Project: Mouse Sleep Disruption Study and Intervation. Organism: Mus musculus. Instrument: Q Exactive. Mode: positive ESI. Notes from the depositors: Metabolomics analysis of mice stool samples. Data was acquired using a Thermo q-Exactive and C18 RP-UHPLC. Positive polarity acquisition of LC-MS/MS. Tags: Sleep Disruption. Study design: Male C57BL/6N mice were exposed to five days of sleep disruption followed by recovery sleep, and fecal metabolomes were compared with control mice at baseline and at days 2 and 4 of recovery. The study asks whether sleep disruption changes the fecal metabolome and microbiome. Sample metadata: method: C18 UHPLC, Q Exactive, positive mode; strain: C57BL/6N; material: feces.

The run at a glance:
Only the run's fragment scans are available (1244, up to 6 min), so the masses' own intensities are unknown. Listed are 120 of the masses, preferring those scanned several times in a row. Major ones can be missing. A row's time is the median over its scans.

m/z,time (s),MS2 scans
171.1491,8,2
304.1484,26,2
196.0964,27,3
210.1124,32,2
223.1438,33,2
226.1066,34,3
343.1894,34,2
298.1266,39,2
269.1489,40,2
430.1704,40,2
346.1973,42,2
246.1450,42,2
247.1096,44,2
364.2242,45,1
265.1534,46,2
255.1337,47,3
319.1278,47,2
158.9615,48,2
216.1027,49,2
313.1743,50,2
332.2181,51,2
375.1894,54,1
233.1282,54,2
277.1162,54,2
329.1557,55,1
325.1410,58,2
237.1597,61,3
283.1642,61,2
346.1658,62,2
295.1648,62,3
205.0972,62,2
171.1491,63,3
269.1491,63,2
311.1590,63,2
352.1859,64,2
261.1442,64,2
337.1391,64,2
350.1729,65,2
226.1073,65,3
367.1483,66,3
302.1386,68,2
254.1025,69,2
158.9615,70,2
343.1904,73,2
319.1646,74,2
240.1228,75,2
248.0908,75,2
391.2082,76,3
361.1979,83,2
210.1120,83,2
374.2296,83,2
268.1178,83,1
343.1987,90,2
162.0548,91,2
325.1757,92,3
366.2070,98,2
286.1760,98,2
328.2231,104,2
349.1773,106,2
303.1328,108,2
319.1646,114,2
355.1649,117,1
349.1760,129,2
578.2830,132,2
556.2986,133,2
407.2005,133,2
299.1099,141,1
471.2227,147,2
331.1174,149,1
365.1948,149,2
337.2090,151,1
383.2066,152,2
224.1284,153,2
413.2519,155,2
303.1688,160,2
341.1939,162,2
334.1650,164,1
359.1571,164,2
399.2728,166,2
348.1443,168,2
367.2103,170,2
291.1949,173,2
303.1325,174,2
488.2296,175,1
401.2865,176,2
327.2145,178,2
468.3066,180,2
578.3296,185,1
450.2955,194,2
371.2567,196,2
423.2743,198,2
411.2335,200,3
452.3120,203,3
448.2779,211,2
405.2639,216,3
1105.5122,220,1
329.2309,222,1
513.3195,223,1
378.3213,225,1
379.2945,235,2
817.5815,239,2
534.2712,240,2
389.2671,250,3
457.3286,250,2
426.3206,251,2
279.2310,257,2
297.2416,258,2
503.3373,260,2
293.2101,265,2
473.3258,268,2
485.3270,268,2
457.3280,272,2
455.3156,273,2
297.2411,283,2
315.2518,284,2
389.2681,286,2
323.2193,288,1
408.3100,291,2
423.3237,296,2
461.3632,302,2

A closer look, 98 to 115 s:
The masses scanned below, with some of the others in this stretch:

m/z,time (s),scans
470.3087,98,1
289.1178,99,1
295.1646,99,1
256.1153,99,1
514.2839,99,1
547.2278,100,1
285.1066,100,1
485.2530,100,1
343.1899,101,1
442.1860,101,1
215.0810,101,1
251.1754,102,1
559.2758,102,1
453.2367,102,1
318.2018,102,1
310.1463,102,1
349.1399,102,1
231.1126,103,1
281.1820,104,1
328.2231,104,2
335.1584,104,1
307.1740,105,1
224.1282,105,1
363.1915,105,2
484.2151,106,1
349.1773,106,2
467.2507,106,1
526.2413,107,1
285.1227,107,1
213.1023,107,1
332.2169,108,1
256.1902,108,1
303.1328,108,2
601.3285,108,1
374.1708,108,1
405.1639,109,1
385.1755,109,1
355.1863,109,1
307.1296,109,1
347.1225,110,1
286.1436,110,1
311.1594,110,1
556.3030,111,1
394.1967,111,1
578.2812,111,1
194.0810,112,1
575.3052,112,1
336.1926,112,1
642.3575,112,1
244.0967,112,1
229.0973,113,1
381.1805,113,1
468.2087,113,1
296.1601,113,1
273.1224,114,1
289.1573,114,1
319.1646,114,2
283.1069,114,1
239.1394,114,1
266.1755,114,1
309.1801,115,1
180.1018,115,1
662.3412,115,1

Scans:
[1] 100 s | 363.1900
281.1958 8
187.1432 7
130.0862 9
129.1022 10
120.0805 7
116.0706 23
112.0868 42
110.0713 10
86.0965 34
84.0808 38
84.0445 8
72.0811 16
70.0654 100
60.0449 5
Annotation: Best ion formula, uncertain: C19H27N2O5+. This ion alone may not settle the call.
Fragment ions:
m/z 60.0449 C2H6NO+
m/z 70.0654 C4H8N+
m/z 72.0811 C4H10N+
m/z 84.0445 C4H6NO+
m/z 84.0808 C5H10N+
m/z 86.0965 C5H12N+
m/z 116.0706 C5H10NO2+
m/z 120.0805 C8H10N+
m/z 129.1022 C6H13N2O+
m/z 187.1432 C9H19N2O2+ (loss of C10H8O3)

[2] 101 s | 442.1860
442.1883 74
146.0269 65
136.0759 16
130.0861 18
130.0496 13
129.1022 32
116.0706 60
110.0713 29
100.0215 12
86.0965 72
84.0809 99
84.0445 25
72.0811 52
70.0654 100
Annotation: Low-mass fragments fit 136.0759 C8H10NO+, 130.0496 C5H8NO3+, 116.0706 C5H10NO2+, 86.0965 C5H12N+, 84.0809 C5H10N+, 84.0445 C4H6NO+, 72.0811 C4H10N+, 70.0654 C4H8N+. Possible markers: 136.0759 (tyrosine immonium), 86.0965 (leucine or isoleucine immonium), 84.0809 (lysine or pipecolate immonium). No confident formula. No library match.

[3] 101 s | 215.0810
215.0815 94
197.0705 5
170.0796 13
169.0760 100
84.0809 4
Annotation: The ion is C12H11N2O2+.
Fragment ions:
m/z 169.0760 C11H9N2+ (loss of CH2O2)
m/z 197.0705 C12H9N2O+ (loss of H2O)
m/z 215.0815 C12H11N2O2+ precursor

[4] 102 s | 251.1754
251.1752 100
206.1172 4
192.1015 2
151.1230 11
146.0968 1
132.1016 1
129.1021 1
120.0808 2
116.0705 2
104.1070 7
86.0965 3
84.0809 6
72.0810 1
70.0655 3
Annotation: Best ion formula, uncertain: C14H23N2O2+. The call may need more than this one scan.
Fragment ions:
m/z 70.0655 C4H8N+ (loss of C10H15NO2)
m/z 72.0810 C4H10N+ (loss of C10H13NO2)
m/z 84.0809 C5H10N+ (loss of C9H13NO2)
m/z 86.0965 C5H12N+ (loss of C9H11NO2)
m/z 104.1070 C5H14NO+ (loss of C9H9NO)
m/z 116.0705 C5H10NO2+ (loss of C9H13N)
m/z 120.0808 C8H10N+ (loss of C6H13NO2)
m/z 129.1021 C6H13N2O+ (loss of C8H10O)
m/z 132.1016 C6H14NO2+ (loss of C8H9N)
m/z 146.0968 C10H12N+ (loss of C4H11NO2)
m/z 151.1230 C9H15N2+ (loss of C5H8O2)
m/z 192.1015 C11H14NO2+ (loss of C3H9N)
m/z 206.1172 C12H16NO2+ (loss of C2H7N)
m/z 251.1752 C14H23N2O2+ precursor
Structure candidates for C14H24N2O3 [M+H-H2O]+, most likely first:
10% tert-butyl 3-(cyclopropylcarbamoyl)piperidine-1-carboxylate, CC(C)(C)OC(=O)N1CCCC(C(=O)NC2CC2)C1
90% not listed

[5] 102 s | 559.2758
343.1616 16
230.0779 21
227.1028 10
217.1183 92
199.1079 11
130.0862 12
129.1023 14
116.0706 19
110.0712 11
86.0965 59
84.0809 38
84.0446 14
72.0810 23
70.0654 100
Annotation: C23H39N6O10+; most likely C23H38N6O10 as [M+H]+. No structure assigned. Class: Polypeptides.
Fragment ions:
m/z 70.0654 C4H8N+
m/z 72.0810 C4H10N+
m/z 84.0446 C4H6NO+
m/z 84.0809 C5H10N+
m/z 86.0965 C5H12N+
m/z 110.0712 C5H8N3+
m/z 116.0706 C5H10NO2+
m/z 129.1023 C6H13N2O+
m/z 199.1079 C9H15N2O3+
m/z 230.0779 C8H12N3O5+

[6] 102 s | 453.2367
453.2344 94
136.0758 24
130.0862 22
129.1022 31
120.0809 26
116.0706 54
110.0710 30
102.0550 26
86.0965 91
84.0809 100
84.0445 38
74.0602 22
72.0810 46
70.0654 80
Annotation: Low-mass fragments fit 120.0809 C8H10N+, 116.0706 C5H10NO2+, 102.0550 C4H8NO2+, 86.0965 C5H12N+, 84.0809 C5H10N+, 84.0445 C4H6NO+, 74.0602 C3H8NO+, 72.0810 C4H10N+, 70.0654 C4H8N+. Possible markers: 120.0809 (phenylalanine immonium), 86.0965 (leucine or isoleucine immonium), 84.0809 (lysine or pipecolate immonium). Ranked ion formulas (unconfirmed): C26H33N2O5+ 0.27. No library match.

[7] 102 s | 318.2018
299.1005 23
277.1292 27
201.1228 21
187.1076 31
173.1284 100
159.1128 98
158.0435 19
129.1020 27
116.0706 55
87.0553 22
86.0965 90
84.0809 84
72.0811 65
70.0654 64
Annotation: C14H28N3O5+; most likely C14H27N3O5 as [M+H]+. No structure assigned. Class: Carboxylic acids and derivatives.
Fragment ions:
m/z 70.0654 C4H8N+
m/z 72.0811 C4H10N+
m/z 84.0809 C5H10N+
m/z 86.0965 C5H12N+
m/z 87.0553 C3H7N2O+
m/z 116.0706 C5H10NO2+
m/z 129.1020 C6H13N2O+ (loss of C8H15NO4)
m/z 159.1128 C7H15N2O2+ (loss of C7H13NO3)
m/z 173.1284 C8H17N2O2+ (loss of C6H11NO3)
m/z 187.1076 C8H15N2O3+ (loss of C6H13NO2)
m/z 201.1228 C9H17N2O3+ (loss of C5H11NO2)
Structure candidates for C14H27N3O5 [M+H]+, most likely first:
20% Ser-Val-Ile, CCC(C)C(NC(=O)C(NC(=O)C(N)CO)C(C)C)C(=O)O
15% Ser-Val-Leu, CC(C)CC(NC(=O)C(NC(=O)C(N)CO)C(C)C)C(=O)O
7% Ser-Leu-Val, CC(C)CC(NC(=O)C(N)CO)C(=O)NC(C(=O)O)C(C)C
58% not listed

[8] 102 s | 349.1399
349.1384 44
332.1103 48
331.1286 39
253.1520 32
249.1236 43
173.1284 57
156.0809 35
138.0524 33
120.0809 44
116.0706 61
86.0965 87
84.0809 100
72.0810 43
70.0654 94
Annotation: C17H21N2O6+; most likely C17H20N2O6 as [M+H]+. No structure assigned.
Fragment ions:
m/z 70.0654 C4H8N+
m/z 72.0810 C4H10N+
m/z 84.0809 C5H10N+
m/z 86.0965 C5H12N+
m/z 116.0706 C5H10NO2+
m/z 120.0809 C8H10N+
m/z 156.0809 C11H10N+ (loss of C6H11NO6)
m/z 249.1236 C13H17N2O3+ (loss of C4H4O3)
m/z 331.1286 C17H19N2O5+ (loss of H2O)
m/z 332.1103 C17H18NO6+ (loss of NH3)
m/z 349.1384 C17H21N2O6+ precursor

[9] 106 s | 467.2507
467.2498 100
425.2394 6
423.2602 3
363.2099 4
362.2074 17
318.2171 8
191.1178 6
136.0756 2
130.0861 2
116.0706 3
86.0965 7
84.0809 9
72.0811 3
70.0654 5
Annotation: Best ion formula, uncertain: C22H35N4O7+.
Fragment ions:
m/z 70.0654 C4H8N+
m/z 72.0811 C4H10N+
m/z 84.0809 C5H10N+
m/z 86.0965 C5H12N+
m/z 116.0706 C5H10NO2+
m/z 136.0756 C8H10NO+
m/z 191.1178 C11H15N2O+
m/z 318.2171 C18H28N3O2+ (loss of C4H7NO5)
m/z 362.2074 C19H28N3O4+ (loss of C3H7NO3)
m/z 423.2602 C21H35N4O5+ (loss of CO2)
m/z 425.2394 C20H33N4O6+ (loss of C2H2O)
m/z 467.2498 C22H35N4O7+ precursor

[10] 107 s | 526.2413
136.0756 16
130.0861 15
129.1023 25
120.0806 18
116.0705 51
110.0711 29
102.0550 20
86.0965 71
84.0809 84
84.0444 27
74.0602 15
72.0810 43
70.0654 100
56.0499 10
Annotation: Low-mass fragments fit 120.0806 C8H10N+, 116.0705 C5H10NO2+, 102.0550 C4H8NO2+, 86.0965 C5H12N+, 84.0809 C5H10N+, 84.0444 C4H6NO+, 74.0602 C3H8NO+, 72.0810 C4H10N+, 70.0654 C4H8N+, 56.0499 C3H6N+. Possible markers: 120.0806 (phenylalanine immonium), 86.0965 (leucine or isoleucine immonium), 84.0809 (lysine or pipecolate immonium). No confident formula. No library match.

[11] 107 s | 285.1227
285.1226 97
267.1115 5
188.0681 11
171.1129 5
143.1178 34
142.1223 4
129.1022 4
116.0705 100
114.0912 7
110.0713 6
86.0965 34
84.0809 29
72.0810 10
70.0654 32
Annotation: Best ion formula, uncertain: C14H18N2NaO3+. Class: Carboxylic acids and derivatives.
Fragment ions:
m/z 70.0654 C4H8N+
m/z 72.0810 C4H10N+
m/z 84.0809 C5H10N+
m/z 86.0965 C5H12N+ (loss of C9H6NNaO3)
m/z 114.0912 C6H12NO+ (loss of C8H6NNaO2)
m/z 116.0705 C5H10NO2+ (loss of C9H8NNaO)
m/z 129.1022 C6H13N2O+ (loss of C8H5NaO2)
m/z 143.1178 C7H15N2O+ (loss of C7H3NaO2)
m/z 171.1129 C8H15N2O2+ (loss of C6H3NaO)
m/z 188.0681 C9H11NNaO2+ (loss of C5H7NO)
m/z 267.1115 C14H16N2NaO2+ (loss of H2O)
m/z 285.1226 C14H18N2NaO3+ precursor

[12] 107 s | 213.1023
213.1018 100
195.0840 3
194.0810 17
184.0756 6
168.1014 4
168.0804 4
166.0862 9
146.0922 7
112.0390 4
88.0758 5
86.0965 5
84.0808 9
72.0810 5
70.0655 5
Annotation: Neutral losses: CH3NO to 168.0804. Low-mass fragments fit 88.0758 C4H10NO+, 72.0810 C4H10N+. No confident formula. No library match.

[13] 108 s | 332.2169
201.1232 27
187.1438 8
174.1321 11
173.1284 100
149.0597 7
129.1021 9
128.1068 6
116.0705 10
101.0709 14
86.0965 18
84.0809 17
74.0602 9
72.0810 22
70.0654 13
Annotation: C15H30N3O5+; most likely C15H29N3O5 as [M+H]+. No structure assigned.
Fragment ions:
m/z 70.0654 C4H8N+
m/z 72.0810 C4H10N+
m/z 74.0602 C3H8NO+
m/z 84.0809 C5H10N+
m/z 86.0965 C5H12N+
m/z 101.0709 C4H9N2O+
m/z 116.0705 C5H10NO2+
m/z 128.1068 C7H14NO+
m/z 129.1021 C6H13N2O+
m/z 149.0597 C9H9O2+
m/z 173.1284 C8H17N2O2+ (loss of C7H13NO3)
m/z 187.1438 C9H19N2O2+ (loss of C6H11NO3)
m/z 201.1232 C9H17N2O3+ (loss of C6H13NO2)
Structure candidates for C15H29N3O5 [M+H]+, most likely first:
20% Thr-Val-Leu, CC(C)CC(NC(=O)C(NC(=O)C(N)C(C)O)C(C)C)C(=O)O
14% Thr-Val-Ile, CCC(C)C(NC(=O)C(NC(=O)C(N)C(C)O)C(C)C)C(=O)O
66% not listed

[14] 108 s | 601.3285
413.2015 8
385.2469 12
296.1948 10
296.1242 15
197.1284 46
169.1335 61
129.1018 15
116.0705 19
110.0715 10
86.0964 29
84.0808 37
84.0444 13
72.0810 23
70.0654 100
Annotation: Low-mass fragments fit 116.0705 C5H10NO2+, 86.0964 C5H12N+, 84.0808 C5H10N+, 84.0444 C4H6NO+, 72.0810 C4H10N+, 70.0654 C4H8N+. Possible markers: 86.0964 (leucine or isoleucine immonium), 84.0808 (lysine or pipecolate immonium), 70.0654 (proline immonium). No confident formula. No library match.

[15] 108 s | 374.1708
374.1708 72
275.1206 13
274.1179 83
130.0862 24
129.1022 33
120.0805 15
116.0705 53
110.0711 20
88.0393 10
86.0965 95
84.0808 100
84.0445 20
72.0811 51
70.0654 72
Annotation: Low-mass fragments fit 120.0805 C8H10N+, 116.0705 C5H10NO2+, 88.0393 C3H6NO2+, 86.0965 C5H12N+, 84.0808 C5H10N+, 84.0445 C4H6NO+, 72.0811 C4H10N+, 70.0654 C4H8N+. Possible markers: 86.0965 (leucine or isoleucine immonium), 84.0808 (lysine or pipecolate immonium), 84.0445 (glutamate or glutamine fragment). Ranked ion formulas (unconfirmed): C19H24N3O5+ 0.49. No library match.

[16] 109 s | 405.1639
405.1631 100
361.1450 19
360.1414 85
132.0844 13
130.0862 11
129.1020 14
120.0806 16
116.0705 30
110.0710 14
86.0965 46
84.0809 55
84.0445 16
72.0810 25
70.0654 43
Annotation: Neutral losses: CH3NO to 360.1414. Low-mass fragments fit 120.0806 C8H10N+, 116.0705 C5H10NO2+, 86.0965 C5H12N+, 84.0809 C5H10N+, 84.0445 C4H6NO+, 72.0810 C4H10N+, 70.0654 C4H8N+. Possible markers: 120.0806 (phenylalanine immonium), 86.0965 (leucine or isoleucine immonium), 84.0809 (lysine or pipecolate immonium). Ranked ion formulas (unconfirmed): C24H25N2O2S+ 0.19. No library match.

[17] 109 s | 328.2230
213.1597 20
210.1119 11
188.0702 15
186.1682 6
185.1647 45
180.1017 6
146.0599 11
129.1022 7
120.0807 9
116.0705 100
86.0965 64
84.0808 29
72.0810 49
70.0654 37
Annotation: C16H30N3O4+; most likely C16H29N3O4 as [M+H]+. No structure assigned. Class: Carboxylic acids and derivatives.
Fragment ions:
m/z 70.0654 C4H8N+
m/z 72.0810 C4H10N+
m/z 84.0808 C5H10N+
m/z 86.0965 C5H12N+
m/z 116.0705 C5H10NO2+
m/z 120.0807 C8H10N+
m/z 129.1022 C6H13N2O+ (loss of C10H17NO3)
m/z 146.0599 C9H8NO+
m/z 180.1017 C10H14NO2+ (loss of C6H16N2O2)
m/z 185.1647 C10H21N2O+ (loss of C6H9NO3)
m/z 210.1119 C11H16NO3+ (loss of C5H14N2O)
m/z 213.1597 C11H21N2O2+ (loss of C5H9NO2)
Structure candidates for C16H29N3O4 [M+H]+, most likely first:
10% Ile-Val-Pro, CCC(C)C(N)C(=O)NC(C(=O)N1CCCC1C(=O)O)C(C)C
8% Val-Ile-Pro, CCC(C)C(NC(=O)C(N)C(C)C)C(=O)N1CCCC1C(=O)O
6% Leu-Val-Pro, CC(C)CC(N)C(=O)NC(C(=O)N1CCCC1C(=O)O)C(C)C
4% Val-Leu-Pro, CC(C)CC(NC(=O)C(N)C(C)C)C(=O)N1CCCC1C(=O)O
72% not listed

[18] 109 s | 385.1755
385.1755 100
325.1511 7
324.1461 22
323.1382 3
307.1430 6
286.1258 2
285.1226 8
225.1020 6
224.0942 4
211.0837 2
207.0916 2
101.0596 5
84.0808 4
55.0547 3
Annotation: Low-mass fragments fit 84.0808 C5H10N+, 55.0547 C4H7+. Possible markers: 84.0808 (lysine or pipecolate immonium). No confident formula. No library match.

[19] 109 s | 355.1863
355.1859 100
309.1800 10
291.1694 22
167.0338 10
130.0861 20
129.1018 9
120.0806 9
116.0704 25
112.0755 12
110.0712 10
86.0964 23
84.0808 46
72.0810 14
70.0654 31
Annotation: Neutral losses: CH2O2 to 309.1800, CH2O2 + H2O to 291.1694. Ranked ion formulas (unconfirmed): C17H27N2O6+ 0.85. If right, neutral C17H26N2O6, [M+H]+. Under C17H27N2O6+: fragments: 309.1800 C16H25N2O4+, 291.1694 C16H23N2O3+, 167.0338 C8H7O4+, 129.1018 C6H13N2O+, 120.0806 C8H10N+, 116.0704 C5H10NO2+, 112.0755 C6H10NO+, 86.0964 C5H12N+, 84.0808 C5H10N+, 72.0810 C4H10N+, 70.0654 C4H8N+. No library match.

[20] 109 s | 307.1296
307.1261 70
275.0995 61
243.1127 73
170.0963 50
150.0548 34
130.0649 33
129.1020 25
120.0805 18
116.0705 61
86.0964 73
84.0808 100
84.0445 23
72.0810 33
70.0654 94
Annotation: Neutral losses: CH2O2 + H2O to 243.1127. Low-mass fragments fit 170.0963 C12H12N+, 130.0649 C9H8N+, 120.0805 C8H10N+, 116.0705 C5H10NO2+, 86.0964 C5H12N+, 84.0808 C5H10N+, 84.0445 C4H6NO+, 72.0810 C4H10N+, 70.0654 C4H8N+. Possible markers: 130.0649 (indole methylene), 120.0805 (phenylalanine immonium), 86.0964 (leucine or isoleucine immonium). Ranked ion formulas (unconfirmed): C15H19N2O5+ 0.12. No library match.

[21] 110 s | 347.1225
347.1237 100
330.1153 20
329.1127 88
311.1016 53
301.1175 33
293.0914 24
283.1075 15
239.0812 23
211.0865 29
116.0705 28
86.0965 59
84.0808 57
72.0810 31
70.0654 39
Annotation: Best ion formula, uncertain: C17H19N2O6+. The call may need more than this one scan.
Fragment ions:
m/z 70.0654 C4H8N+
m/z 72.0810 C4H10N+
m/z 84.0808 C5H10N+
m/z 86.0965 C5H12N+
m/z 116.0705 C5H10NO2+
m/z 211.0865 C13H11N2O+ (loss of C4H8O5)
m/z 239.0812 C14H11N2O2+ (loss of C3H8O4)
m/z 283.1075 C16H15N2O3+ (loss of CH2O2 + H2O)
m/z 293.0914 C17H13N2O3+ (loss of 3 H2O)
m/z 301.1175 C16H17N2O4+ (loss of CH2O2)
m/z 311.1016 C17H15N2O4+ (loss of 2 H2O)
m/z 329.1127 C17H17N2O5+ (loss of H2O)
m/z 347.1237 C17H19N2O6+ precursor
Structure candidates for C17H18N2O6 [M+H]+, most likely first:
10% O=C(O)c1cc2c([nH]c3ccccc32)c(C(O)CC(O)C(O)CO)n1 (in silico)
90% not listed

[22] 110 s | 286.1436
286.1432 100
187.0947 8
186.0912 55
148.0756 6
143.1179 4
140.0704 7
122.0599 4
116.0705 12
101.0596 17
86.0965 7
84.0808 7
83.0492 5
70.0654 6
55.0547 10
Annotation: The ion is C17H20NO3+.
Fragment ions:
m/z 55.0547 C4H7+
m/z 70.0654 C4H8N+
m/z 83.0492 C5H7O+
m/z 84.0808 C5H10N+
m/z 86.0965 C5H12N+
m/z 101.0596 C5H9O2+ (loss of C12H11NO)
m/z 116.0705 C5H10NO2+ (loss of C12H10O)
m/z 122.0599 C7H8NO+ (loss of C10H12O2)
m/z 140.0704 C7H10NO2+ (loss of C10H10O)
m/z 148.0756 C9H10NO+ (loss of C8H10O2)
m/z 186.0912 C12H12NO+ (loss of C5H8O2)
m/z 286.1432 C17H20NO3+ precursor

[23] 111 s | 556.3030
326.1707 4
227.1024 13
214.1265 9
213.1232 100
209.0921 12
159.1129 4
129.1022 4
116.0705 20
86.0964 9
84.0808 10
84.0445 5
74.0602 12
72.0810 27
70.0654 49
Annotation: Low-mass fragments fit 116.0705 C5H10NO2+, 86.0964 C5H12N+, 84.0808 C5H10N+, 74.0602 C3H8NO+, 72.0810 C4H10N+, 70.0654 C4H8N+. Possible markers: 70.0654 (proline immonium). No confident formula. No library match.

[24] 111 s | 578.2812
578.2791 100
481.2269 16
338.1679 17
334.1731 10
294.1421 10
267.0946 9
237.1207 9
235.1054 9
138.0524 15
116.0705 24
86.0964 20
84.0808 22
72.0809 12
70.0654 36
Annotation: C25H41N5NaO9+; most likely C25H41N5O9 as [M+Na]+. No structure assigned.
Fragment ions:
m/z 70.0654 C4H8N+
m/z 72.0809 C4H10N+
m/z 84.0808 C5H10N+
m/z 86.0964 C5H12N+
m/z 116.0705 C5H10NO2+
m/z 138.0524 C5H9NNaO2+
m/z 235.1054 C10H16N2NaO3+
m/z 578.2791 C25H41N5NaO9+ precursor

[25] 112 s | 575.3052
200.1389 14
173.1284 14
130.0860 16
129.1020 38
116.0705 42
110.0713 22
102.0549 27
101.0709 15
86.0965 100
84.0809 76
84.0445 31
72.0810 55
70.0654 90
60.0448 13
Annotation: Best ion formula, uncertain: C24H43N6O10+. This scan alone may not settle the call.
Fragment ions:
m/z 60.0448 C2H6NO+
m/z 70.0654 C4H8N+
m/z 72.0810 C4H10N+
m/z 84.0445 C4H6NO+
m/z 84.0809 C5H10N+
m/z 86.0965 C5H12N+
m/z 101.0709 C4H9N2O+
m/z 102.0549 C4H8NO2+
m/z 110.0713 C5H8N3+
m/z 116.0705 C5H10NO2+
m/z 129.1020 C6H13N2O+
m/z 173.1284 C8H17N2O2+
m/z 200.1389 C9H18N3O2+

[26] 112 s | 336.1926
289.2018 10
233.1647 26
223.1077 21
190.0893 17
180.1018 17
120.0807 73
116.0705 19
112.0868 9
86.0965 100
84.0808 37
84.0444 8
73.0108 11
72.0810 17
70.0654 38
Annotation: [M+H]+ of C17H25N3O4; a weak lead is Phe-Leu-Gly, CC(C)CC(NC(=O)C(N)Cc1ccccc1)C(=O)NCC(=O)O or something close to it.
Fragment ions:
m/z 70.0654 C4H8N+
m/z 72.0810 C4H10N+
m/z 84.0444 C4H6NO+
m/z 84.0808 C5H10N+
m/z 86.0965 C5H12N+
m/z 112.0868 C5H10N3+
m/z 116.0705 C5H10NO2+
m/z 120.0807 C8H10N+
m/z 180.1018 C10H14NO2+ (loss of C7H12N2O2)
m/z 223.1077 C11H15N2O3+ (loss of C6H11NO)
m/z 233.1647 C14H21N2O+ (loss of C3H5NO3)

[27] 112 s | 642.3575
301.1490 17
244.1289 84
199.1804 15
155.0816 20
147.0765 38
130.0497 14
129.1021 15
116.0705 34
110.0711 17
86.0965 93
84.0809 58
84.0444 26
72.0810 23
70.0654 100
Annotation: Low-mass fragments fit 130.0497 C5H8NO3+, 116.0705 C5H10NO2+, 86.0965 C5H12N+, 84.0809 C5H10N+, 84.0444 C4H6NO+, 72.0810 C4H10N+, 70.0654 C4H8N+. Possible markers: 86.0965 (leucine or isoleucine immonium), 84.0809 (lysine or pipecolate immonium), 84.0444 (glutamate or glutamine fragment). No confident formula. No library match.

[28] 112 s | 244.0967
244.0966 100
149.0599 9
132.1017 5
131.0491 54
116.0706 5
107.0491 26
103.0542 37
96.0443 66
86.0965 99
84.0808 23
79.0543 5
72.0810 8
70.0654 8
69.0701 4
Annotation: Best ion formula, uncertain: C14H14NO3+.
Fragment ions:
m/z 69.0701 C5H9+ (loss of C9H5NO3)
m/z 70.0654 C4H8N+ (loss of C10H6O3)
m/z 79.0543 C6H7+ (loss of C8H7NO3)
m/z 96.0443 C5H6NO+ (loss of C9H8O2)
m/z 103.0542 C8H7+ (loss of C6H7NO3)
m/z 107.0491 C7H7O+ (loss of C7H7NO2)
m/z 131.0491 C9H7O+ (loss of C5H7NO2)
m/z 149.0599 C9H9O2+ (loss of C5H5NO)
m/z 244.0966 C14H14NO3+ precursor

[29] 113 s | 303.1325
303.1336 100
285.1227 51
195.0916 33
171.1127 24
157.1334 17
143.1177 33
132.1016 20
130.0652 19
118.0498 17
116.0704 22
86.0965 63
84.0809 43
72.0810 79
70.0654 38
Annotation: [M+H]+ of C16H18N2O4; best candidate, uncertain: Aspergillspin B, OCC(O)C(O)CC(O)c1nccc2c1[nH]c1ccccc12. This scan alone may not settle the call.
Fragment ions:
m/z 70.0654 C4H8N+
m/z 72.0810 C4H10N+
m/z 84.0809 C5H10N+
m/z 86.0965 C5H12N+
m/z 116.0704 C5H10NO2+ (loss of C11H9NO2)
m/z 118.0498 C4H8NO3+ (loss of C12H11NO)
m/z 130.0652 C9H8N+ (loss of C7H11NO4)
m/z 132.1016 C6H14NO2+ (loss of C10H5NO2)
m/z 171.1127 C8H15N2O2+ (loss of C8H4O2)
m/z 195.0916 C13H11N2+ (loss of C3H8O4)
m/z 285.1227 C16H17N2O3+ (loss of H2O)
m/z 303.1336 C16H19N2O4+ precursor
Structure candidates for C16H18N2O4 [M+H]+, most likely first:
52% Aspergillspin B, OCC(O)C(O)CC(O)c1nccc2c1[nH]c1ccccc12
48% not listed

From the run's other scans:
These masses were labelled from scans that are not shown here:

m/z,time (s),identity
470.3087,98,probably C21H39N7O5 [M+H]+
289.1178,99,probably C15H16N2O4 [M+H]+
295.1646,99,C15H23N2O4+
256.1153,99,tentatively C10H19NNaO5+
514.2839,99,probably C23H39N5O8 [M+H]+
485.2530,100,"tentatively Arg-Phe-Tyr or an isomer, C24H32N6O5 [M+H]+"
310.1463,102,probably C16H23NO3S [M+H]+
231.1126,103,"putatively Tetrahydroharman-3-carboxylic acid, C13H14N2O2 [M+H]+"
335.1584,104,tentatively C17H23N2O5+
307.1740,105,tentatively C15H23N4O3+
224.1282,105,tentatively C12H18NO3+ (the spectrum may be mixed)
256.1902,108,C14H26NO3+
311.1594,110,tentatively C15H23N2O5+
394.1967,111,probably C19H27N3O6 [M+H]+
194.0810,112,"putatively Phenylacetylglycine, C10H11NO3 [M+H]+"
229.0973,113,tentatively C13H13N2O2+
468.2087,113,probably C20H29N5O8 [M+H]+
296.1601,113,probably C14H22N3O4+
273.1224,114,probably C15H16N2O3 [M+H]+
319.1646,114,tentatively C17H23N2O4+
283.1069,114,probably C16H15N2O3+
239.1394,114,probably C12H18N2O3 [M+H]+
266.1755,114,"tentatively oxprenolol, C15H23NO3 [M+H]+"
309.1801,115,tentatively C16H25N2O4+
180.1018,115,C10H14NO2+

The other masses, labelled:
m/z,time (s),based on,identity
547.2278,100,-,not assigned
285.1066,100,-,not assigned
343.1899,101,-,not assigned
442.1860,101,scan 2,not assigned
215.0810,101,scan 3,C12H11N2O2+
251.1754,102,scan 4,tentatively C14H23N2O2+
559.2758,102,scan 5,probably C23H38N6O10 [M+H]+
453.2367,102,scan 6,not assigned
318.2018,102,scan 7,probably C14H27N3O5 [M+H]+
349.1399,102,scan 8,probably C17H20N2O6 [M+H]+
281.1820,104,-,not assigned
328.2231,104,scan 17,probably C16H29N3O4 [M+H]+
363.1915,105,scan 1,tentatively C19H27N2O5+
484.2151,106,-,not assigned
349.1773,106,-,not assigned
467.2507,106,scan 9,tentatively C22H35N4O7+
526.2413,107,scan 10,not assigned
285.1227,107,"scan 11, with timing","tentatively C14H18N2NaO3+, though it may just be [M+H-H2O]+ of the molecule that gives 303.1328 (tentatively Aspergillspin B)"
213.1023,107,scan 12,not assigned
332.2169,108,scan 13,probably C15H29N3O5 [M+H]+
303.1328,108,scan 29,"tentatively Aspergillspin B, C16H18N2O4 [M+H]+"
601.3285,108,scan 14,not assigned
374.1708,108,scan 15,not assigned
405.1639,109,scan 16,not assigned
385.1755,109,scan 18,not assigned
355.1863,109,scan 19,not assigned
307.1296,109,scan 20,not assigned
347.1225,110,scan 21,tentatively C17H19N2O6+
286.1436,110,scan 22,C17H20NO3+
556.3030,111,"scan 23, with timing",probably [M+H]+ of the molecule that gives 578.2812 (C25H41N5O9)
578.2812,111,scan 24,probably C25H41N5O9 [M+Na]+
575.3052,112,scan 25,tentatively C24H43N6O10+
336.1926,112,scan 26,"tentatively Phe-Leu-Gly or an isomer, C17H25N3O4 [M+H]+"
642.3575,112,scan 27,not assigned
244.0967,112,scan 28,tentatively C14H14NO3+
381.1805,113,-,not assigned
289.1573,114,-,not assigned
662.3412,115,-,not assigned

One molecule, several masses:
- At 111 s, 2 masses probably come from one molecule, C25H41N5O9: 578.2812 [M+Na]+ and 556.3030 [M+H]+.